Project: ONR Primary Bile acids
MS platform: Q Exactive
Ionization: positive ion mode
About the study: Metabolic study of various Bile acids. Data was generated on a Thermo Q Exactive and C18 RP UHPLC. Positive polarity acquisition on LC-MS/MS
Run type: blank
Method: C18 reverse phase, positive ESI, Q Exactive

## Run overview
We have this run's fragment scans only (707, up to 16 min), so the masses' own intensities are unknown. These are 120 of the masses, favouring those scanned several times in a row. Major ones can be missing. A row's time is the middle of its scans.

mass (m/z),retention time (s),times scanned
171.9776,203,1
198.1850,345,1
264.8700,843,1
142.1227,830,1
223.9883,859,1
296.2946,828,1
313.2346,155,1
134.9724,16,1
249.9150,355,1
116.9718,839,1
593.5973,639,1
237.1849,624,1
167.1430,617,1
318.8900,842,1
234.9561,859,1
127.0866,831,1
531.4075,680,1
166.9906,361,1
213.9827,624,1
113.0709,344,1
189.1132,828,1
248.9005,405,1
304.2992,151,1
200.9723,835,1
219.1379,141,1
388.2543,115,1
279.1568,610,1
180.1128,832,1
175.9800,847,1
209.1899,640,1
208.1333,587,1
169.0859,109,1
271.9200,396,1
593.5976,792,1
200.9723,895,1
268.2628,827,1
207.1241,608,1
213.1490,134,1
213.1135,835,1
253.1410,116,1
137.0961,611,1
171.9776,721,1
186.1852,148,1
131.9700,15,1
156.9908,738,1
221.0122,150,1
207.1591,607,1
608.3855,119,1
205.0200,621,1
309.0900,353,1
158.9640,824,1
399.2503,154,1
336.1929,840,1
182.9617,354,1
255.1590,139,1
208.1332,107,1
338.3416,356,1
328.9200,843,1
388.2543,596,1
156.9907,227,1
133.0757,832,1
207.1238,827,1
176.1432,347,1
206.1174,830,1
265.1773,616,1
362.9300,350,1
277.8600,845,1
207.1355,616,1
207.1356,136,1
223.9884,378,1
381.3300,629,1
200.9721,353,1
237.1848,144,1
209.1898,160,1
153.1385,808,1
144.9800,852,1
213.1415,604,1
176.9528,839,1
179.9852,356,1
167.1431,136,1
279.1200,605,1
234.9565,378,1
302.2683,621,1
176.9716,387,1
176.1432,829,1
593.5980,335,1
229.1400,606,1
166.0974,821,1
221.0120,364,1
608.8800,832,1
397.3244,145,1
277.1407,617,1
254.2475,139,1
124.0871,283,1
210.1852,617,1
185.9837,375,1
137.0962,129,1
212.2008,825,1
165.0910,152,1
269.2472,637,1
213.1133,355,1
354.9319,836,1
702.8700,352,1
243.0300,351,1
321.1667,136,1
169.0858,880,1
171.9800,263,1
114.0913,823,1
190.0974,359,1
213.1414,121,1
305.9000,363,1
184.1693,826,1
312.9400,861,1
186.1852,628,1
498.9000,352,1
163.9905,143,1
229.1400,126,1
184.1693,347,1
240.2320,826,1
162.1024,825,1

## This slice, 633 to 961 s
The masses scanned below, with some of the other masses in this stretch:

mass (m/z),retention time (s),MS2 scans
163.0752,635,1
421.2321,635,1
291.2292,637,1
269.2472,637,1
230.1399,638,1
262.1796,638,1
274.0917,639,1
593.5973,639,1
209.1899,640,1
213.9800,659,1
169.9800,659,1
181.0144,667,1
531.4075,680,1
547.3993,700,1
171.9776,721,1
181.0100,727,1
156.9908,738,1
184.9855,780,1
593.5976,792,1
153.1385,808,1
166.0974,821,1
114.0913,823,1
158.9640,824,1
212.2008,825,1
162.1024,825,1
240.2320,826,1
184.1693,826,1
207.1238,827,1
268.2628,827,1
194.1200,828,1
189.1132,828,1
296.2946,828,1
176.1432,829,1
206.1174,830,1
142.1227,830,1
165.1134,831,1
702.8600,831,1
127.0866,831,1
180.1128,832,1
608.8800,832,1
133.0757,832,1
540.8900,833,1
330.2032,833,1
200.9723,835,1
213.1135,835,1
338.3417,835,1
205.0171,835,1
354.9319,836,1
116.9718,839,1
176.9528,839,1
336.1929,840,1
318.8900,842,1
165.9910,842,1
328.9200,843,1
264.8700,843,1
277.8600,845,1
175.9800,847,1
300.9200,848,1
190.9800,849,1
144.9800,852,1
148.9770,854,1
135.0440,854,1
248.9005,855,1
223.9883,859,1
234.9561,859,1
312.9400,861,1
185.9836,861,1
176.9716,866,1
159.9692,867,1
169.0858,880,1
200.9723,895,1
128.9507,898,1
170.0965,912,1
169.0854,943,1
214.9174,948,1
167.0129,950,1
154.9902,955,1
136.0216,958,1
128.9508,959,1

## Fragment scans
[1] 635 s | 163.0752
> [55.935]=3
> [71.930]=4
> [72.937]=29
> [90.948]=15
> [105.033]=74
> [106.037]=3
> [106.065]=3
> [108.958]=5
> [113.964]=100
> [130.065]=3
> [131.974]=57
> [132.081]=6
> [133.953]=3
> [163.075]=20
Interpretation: Ion formula C10H11O2+; adduct and structure open. Some main peaks are unassigned, so the spectrum may be mixed.

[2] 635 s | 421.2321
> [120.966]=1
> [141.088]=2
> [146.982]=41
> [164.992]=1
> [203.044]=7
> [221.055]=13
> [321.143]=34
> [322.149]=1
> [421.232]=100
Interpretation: Ion C18H39NaO7P+, likely [M+Na]+ of C18H39O7P; structure open. Estimated probability 1.00. Class: Organic phosphoric acids and derivatives.
Fragment ions:
421.232 C18H39NaO7P+ (precursor)
321.143 C12H27NaO6P+
221.055 C6H15NaO5P+
203.044 C6H13NaO4P+
146.982 C2H5NaO4P+
141.088 C6H14NaO2+

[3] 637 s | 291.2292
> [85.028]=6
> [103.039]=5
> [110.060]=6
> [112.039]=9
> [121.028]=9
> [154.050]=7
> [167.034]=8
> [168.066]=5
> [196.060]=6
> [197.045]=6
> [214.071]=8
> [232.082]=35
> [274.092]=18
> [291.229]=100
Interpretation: Ion formula C17H32NaO2+; adduct and structure open. This ion alone may not settle the call.

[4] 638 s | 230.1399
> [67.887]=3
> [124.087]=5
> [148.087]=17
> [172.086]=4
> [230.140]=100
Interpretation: Ion C12H16N5+, likely [M+H]+ of C12H15N5; structure open. Estimated probability 0.89.
Fragment ions:
230.140 C12H16N5+ (precursor)
172.086 C10H10N3+
148.087 C8H10N3+
124.087 C6H10N3+

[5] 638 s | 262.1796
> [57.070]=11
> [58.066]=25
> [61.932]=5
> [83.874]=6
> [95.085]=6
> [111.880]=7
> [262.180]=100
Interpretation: Ion formula probably C16H24NO2+. Estimated probability 0.74.
Fragment ions:
262.180 C16H24NO2+ (precursor)
95.085 C7H11+
58.066 C3H8N+
57.070 C4H9+
Candidates for C16H23NO2 [M+H]+, with the chance of each:
(2,2,6,6-tetramethylpiperidin-4-yl) benzoate, CC1(C)CC(OC(=O)c2ccccc2)CC(C)(C)N1 12%
none of these 88%

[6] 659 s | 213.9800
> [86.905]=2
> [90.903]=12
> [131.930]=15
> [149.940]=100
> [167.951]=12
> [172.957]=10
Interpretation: Reads as inorganic or metal-containing ion. Estimated probability 0.80.

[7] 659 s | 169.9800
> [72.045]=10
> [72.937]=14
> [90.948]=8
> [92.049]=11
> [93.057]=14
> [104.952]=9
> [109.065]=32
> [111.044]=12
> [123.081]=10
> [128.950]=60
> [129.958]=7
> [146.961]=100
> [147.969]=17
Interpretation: Reads as inorganic or metal-containing ion. Estimated probability 0.80.

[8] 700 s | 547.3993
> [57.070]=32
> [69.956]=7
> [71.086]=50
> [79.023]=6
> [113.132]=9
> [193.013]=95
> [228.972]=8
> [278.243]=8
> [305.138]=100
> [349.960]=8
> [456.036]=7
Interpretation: Ion C33H55O6+, likely [M+H]+ of C33H54O6; structure open. Estimated probability 0.99.
Fragment ions:
305.138 C17H21O5+
193.013 C9H5O5+
113.132 C8H17+
71.086 C5H11+
57.070 C4H9+

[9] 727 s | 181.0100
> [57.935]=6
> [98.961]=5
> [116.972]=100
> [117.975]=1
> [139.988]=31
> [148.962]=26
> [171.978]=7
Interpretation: Reads as inorganic or metal-containing ion. Estimated probability 0.80.

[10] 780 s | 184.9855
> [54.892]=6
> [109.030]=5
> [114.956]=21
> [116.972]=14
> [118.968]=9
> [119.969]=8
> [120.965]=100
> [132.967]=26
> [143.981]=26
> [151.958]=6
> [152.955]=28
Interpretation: Reads as inorganic or metal-containing ion. Estimated probability 0.80.

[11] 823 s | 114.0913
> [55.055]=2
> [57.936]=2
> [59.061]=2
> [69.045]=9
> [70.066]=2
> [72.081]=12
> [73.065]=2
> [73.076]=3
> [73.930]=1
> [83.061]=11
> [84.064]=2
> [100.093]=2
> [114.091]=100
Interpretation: Ion C6H12NO+, likely [M+H]+ of C6H11NO; structure open.

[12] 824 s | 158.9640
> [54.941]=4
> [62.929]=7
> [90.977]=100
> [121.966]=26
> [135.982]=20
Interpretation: Reads as salt cluster ion. Estimated probability 0.80.

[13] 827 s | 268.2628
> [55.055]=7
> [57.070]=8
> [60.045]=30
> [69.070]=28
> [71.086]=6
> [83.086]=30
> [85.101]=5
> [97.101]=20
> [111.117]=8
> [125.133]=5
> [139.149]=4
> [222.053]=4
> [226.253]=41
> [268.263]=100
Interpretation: Ion C17H34NO+, likely [M+H]+ of C17H33NO; structure open. Estimated probability 0.78.
Fragment ions:
268.263 C17H34NO+ (precursor)
226.253 C15H32N+
139.149 C10H19+
125.133 C9H17+
111.117 C8H15+
97.101 C7H13+
85.101 C6H13+
83.086 C6H11+
71.086 C5H11+
69.070 C5H9+
60.045 C2H6NO+
57.070 C4H9+
55.055 C4H7+
Candidates for C17H33NO [M+H]+, with the chance of each:
N-[(E)-pentadec-2-enyl]acetamide, CCCCCCCCCCCCC=CCNC(C)=O 26%
none of these 74%

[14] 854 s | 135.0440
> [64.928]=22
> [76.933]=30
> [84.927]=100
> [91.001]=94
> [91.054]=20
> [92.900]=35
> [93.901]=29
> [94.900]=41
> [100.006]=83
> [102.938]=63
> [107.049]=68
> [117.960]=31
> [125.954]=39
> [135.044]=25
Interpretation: Ion C8H7O2+, likely [M+H]+ of C8H6O2; structure open. Some main peaks are unassigned, so the spectrum may be mixed.

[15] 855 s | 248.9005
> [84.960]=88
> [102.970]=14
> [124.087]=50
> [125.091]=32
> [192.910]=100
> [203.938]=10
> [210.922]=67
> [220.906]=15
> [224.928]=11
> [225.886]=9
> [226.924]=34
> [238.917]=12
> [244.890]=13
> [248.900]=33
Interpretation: Reads as inorganic or metal-containing ion. Estimated probability 0.80.

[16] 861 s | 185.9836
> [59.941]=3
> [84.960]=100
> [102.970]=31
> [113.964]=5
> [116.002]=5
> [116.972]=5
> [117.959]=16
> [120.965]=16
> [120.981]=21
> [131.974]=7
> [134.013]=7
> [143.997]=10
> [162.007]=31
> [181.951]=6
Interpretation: Reads as inorganic or metal-containing ion. Estimated probability 0.80.

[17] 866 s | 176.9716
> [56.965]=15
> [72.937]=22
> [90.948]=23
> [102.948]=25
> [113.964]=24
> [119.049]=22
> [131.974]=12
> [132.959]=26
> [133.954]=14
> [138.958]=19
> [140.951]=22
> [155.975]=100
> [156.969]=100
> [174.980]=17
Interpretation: Reads as inorganic or metal-containing ion. Estimated probability 0.80.

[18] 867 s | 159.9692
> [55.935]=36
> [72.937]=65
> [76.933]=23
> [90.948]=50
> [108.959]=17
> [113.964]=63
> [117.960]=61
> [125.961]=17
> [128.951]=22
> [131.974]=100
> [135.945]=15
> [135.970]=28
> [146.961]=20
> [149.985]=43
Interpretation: Reads as inorganic or metal-containing ion. Estimated probability 0.80.

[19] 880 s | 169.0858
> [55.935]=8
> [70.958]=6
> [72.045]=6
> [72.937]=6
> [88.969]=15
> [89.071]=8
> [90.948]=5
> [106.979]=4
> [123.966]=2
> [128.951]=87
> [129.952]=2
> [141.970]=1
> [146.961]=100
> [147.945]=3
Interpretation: Ion formula probably C9H13O3+. The call may need more than this one scan. Some main peaks are unassigned, so the spectrum may be mixed.

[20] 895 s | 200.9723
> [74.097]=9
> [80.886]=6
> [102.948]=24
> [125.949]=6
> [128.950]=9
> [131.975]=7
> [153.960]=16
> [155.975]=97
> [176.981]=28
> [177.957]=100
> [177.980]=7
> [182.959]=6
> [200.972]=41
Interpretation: Reads as inorganic or metal-containing ion. Estimated probability 0.80.

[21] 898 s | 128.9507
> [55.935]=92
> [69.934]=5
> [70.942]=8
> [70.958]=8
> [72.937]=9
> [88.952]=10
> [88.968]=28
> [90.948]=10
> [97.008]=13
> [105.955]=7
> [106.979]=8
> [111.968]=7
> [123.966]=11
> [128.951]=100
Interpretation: Reads as inorganic or metal-containing ion. Estimated probability 0.80.

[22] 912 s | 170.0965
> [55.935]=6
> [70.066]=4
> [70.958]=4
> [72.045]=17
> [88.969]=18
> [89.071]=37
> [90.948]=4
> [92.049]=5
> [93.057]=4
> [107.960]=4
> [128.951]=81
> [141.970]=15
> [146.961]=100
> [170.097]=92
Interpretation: Ion formula probably C12H12N+. Some main peaks are unassigned, so the spectrum may be mixed.

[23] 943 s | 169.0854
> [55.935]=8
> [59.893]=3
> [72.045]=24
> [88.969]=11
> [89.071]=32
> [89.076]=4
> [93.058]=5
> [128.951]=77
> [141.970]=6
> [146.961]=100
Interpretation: Unassigned.

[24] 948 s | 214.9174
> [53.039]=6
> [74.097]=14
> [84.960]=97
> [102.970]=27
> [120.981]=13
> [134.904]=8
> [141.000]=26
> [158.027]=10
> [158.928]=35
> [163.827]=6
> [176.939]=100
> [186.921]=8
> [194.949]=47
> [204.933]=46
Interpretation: Reads as inorganic or metal-containing ion. Estimated probability 0.80.

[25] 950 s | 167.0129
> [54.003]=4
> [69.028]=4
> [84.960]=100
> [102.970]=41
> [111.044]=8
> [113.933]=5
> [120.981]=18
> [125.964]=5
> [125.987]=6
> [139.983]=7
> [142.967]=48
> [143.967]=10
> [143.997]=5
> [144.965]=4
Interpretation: Reads as inorganic or metal-containing ion. Estimated probability 0.80.

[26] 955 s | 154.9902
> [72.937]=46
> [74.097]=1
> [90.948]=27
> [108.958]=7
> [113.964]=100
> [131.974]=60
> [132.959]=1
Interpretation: Reads as inorganic or metal-containing ion. Estimated probability 0.80.

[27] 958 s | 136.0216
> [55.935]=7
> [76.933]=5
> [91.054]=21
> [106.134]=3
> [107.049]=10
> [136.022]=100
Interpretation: Ion formula probably C7H6NS+.

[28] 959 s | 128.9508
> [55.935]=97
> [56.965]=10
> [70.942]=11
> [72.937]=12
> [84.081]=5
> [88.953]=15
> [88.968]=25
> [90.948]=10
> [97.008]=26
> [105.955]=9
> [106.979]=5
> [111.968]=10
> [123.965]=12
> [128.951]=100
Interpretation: Reads as inorganic or metal-containing ion. Estimated probability 0.80.

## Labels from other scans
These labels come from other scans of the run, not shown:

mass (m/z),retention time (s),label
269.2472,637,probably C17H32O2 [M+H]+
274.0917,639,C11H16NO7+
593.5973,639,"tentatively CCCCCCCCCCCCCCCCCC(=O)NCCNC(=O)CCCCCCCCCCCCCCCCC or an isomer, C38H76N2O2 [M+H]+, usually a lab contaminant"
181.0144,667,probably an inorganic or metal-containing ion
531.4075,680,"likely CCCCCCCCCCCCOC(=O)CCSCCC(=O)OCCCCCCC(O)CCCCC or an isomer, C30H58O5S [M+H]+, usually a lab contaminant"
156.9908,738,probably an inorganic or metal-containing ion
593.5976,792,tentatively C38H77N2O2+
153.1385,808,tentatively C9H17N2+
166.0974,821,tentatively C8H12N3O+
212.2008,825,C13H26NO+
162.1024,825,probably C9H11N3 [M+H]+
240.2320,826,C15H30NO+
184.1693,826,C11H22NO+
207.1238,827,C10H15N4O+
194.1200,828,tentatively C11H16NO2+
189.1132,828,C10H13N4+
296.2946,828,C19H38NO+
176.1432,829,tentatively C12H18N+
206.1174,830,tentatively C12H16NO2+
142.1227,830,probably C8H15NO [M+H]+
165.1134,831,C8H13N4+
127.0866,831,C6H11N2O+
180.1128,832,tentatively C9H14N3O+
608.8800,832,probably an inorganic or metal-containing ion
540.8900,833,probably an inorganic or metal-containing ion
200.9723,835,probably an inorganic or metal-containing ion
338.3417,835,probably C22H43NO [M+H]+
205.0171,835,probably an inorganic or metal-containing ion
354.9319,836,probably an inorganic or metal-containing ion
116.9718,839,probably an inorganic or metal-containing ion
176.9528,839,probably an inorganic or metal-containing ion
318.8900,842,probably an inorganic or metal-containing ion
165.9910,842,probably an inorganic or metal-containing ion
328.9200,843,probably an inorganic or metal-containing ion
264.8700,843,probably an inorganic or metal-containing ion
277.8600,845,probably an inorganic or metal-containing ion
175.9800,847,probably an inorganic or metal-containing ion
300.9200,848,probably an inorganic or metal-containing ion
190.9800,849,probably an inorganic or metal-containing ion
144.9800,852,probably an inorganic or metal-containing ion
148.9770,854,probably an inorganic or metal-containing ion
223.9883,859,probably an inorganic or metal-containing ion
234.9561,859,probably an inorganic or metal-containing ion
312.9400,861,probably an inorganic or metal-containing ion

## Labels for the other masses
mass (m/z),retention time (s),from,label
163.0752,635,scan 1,probably C10H11O2+ (the spectrum may be mixed)
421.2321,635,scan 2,probably C18H39O7P [M+Na]+
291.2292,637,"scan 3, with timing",probably [M+Na]+ of the molecule that gives 269.2472 (C17H32O2)
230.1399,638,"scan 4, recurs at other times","probably C12H15N5 [M+H]+ (perhaps background, or a peak's tail)"
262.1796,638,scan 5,tentatively C16H24NO2+
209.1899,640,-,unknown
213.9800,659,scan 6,probably an inorganic or metal-containing ion
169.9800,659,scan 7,probably an inorganic or metal-containing ion
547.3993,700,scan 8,probably C33H54O6 [M+H]+
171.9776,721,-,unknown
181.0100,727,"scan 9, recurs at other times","probably an inorganic or metal-containing ion (perhaps background, or a peak's tail)"
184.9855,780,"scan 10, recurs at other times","probably an inorganic or metal-containing ion (perhaps background, or a peak's tail)"
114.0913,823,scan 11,probably C6H11NO [M+H]+
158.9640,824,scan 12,probably a salt cluster ion
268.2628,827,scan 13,probably C17H33NO [M+H]+
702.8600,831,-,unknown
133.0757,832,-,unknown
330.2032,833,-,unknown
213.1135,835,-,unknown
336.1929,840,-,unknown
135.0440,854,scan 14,probably C8H6O2 [M+H]+ (the spectrum may be mixed)
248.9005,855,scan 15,probably an inorganic or metal-containing ion
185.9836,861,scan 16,probably an inorganic or metal-containing ion
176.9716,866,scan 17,probably an inorganic or metal-containing ion
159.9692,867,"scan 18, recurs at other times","probably an inorganic or metal-containing ion (perhaps background, or a peak's tail)"
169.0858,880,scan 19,tentatively C9H13O3+ (the spectrum may be mixed)
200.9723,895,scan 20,probably an inorganic or metal-containing ion
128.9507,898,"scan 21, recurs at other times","probably an inorganic or metal-containing ion (perhaps background, or a peak's tail)"
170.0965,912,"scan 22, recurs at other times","tentatively C12H12N+ (the spectrum may be mixed) (perhaps background, or a peak's tail)"
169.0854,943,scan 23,unknown
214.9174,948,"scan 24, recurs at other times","probably an inorganic or metal-containing ion (perhaps background, or a peak's tail)"
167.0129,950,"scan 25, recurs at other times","probably an inorganic or metal-containing ion (perhaps background, or a peak's tail)"
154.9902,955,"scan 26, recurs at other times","probably an inorganic or metal-containing ion (perhaps background, or a peak's tail)"
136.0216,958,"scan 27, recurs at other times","tentatively C7H6NS+ (perhaps background, or a peak's tail)"
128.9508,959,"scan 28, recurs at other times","probably an inorganic or metal-containing ion (perhaps background, or a peak's tail)"

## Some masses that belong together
- At 637 s, 2 masses probably come from one molecule, C17H32O2: 269.2472 [M+H]+ and 291.2292 [M+Na]+.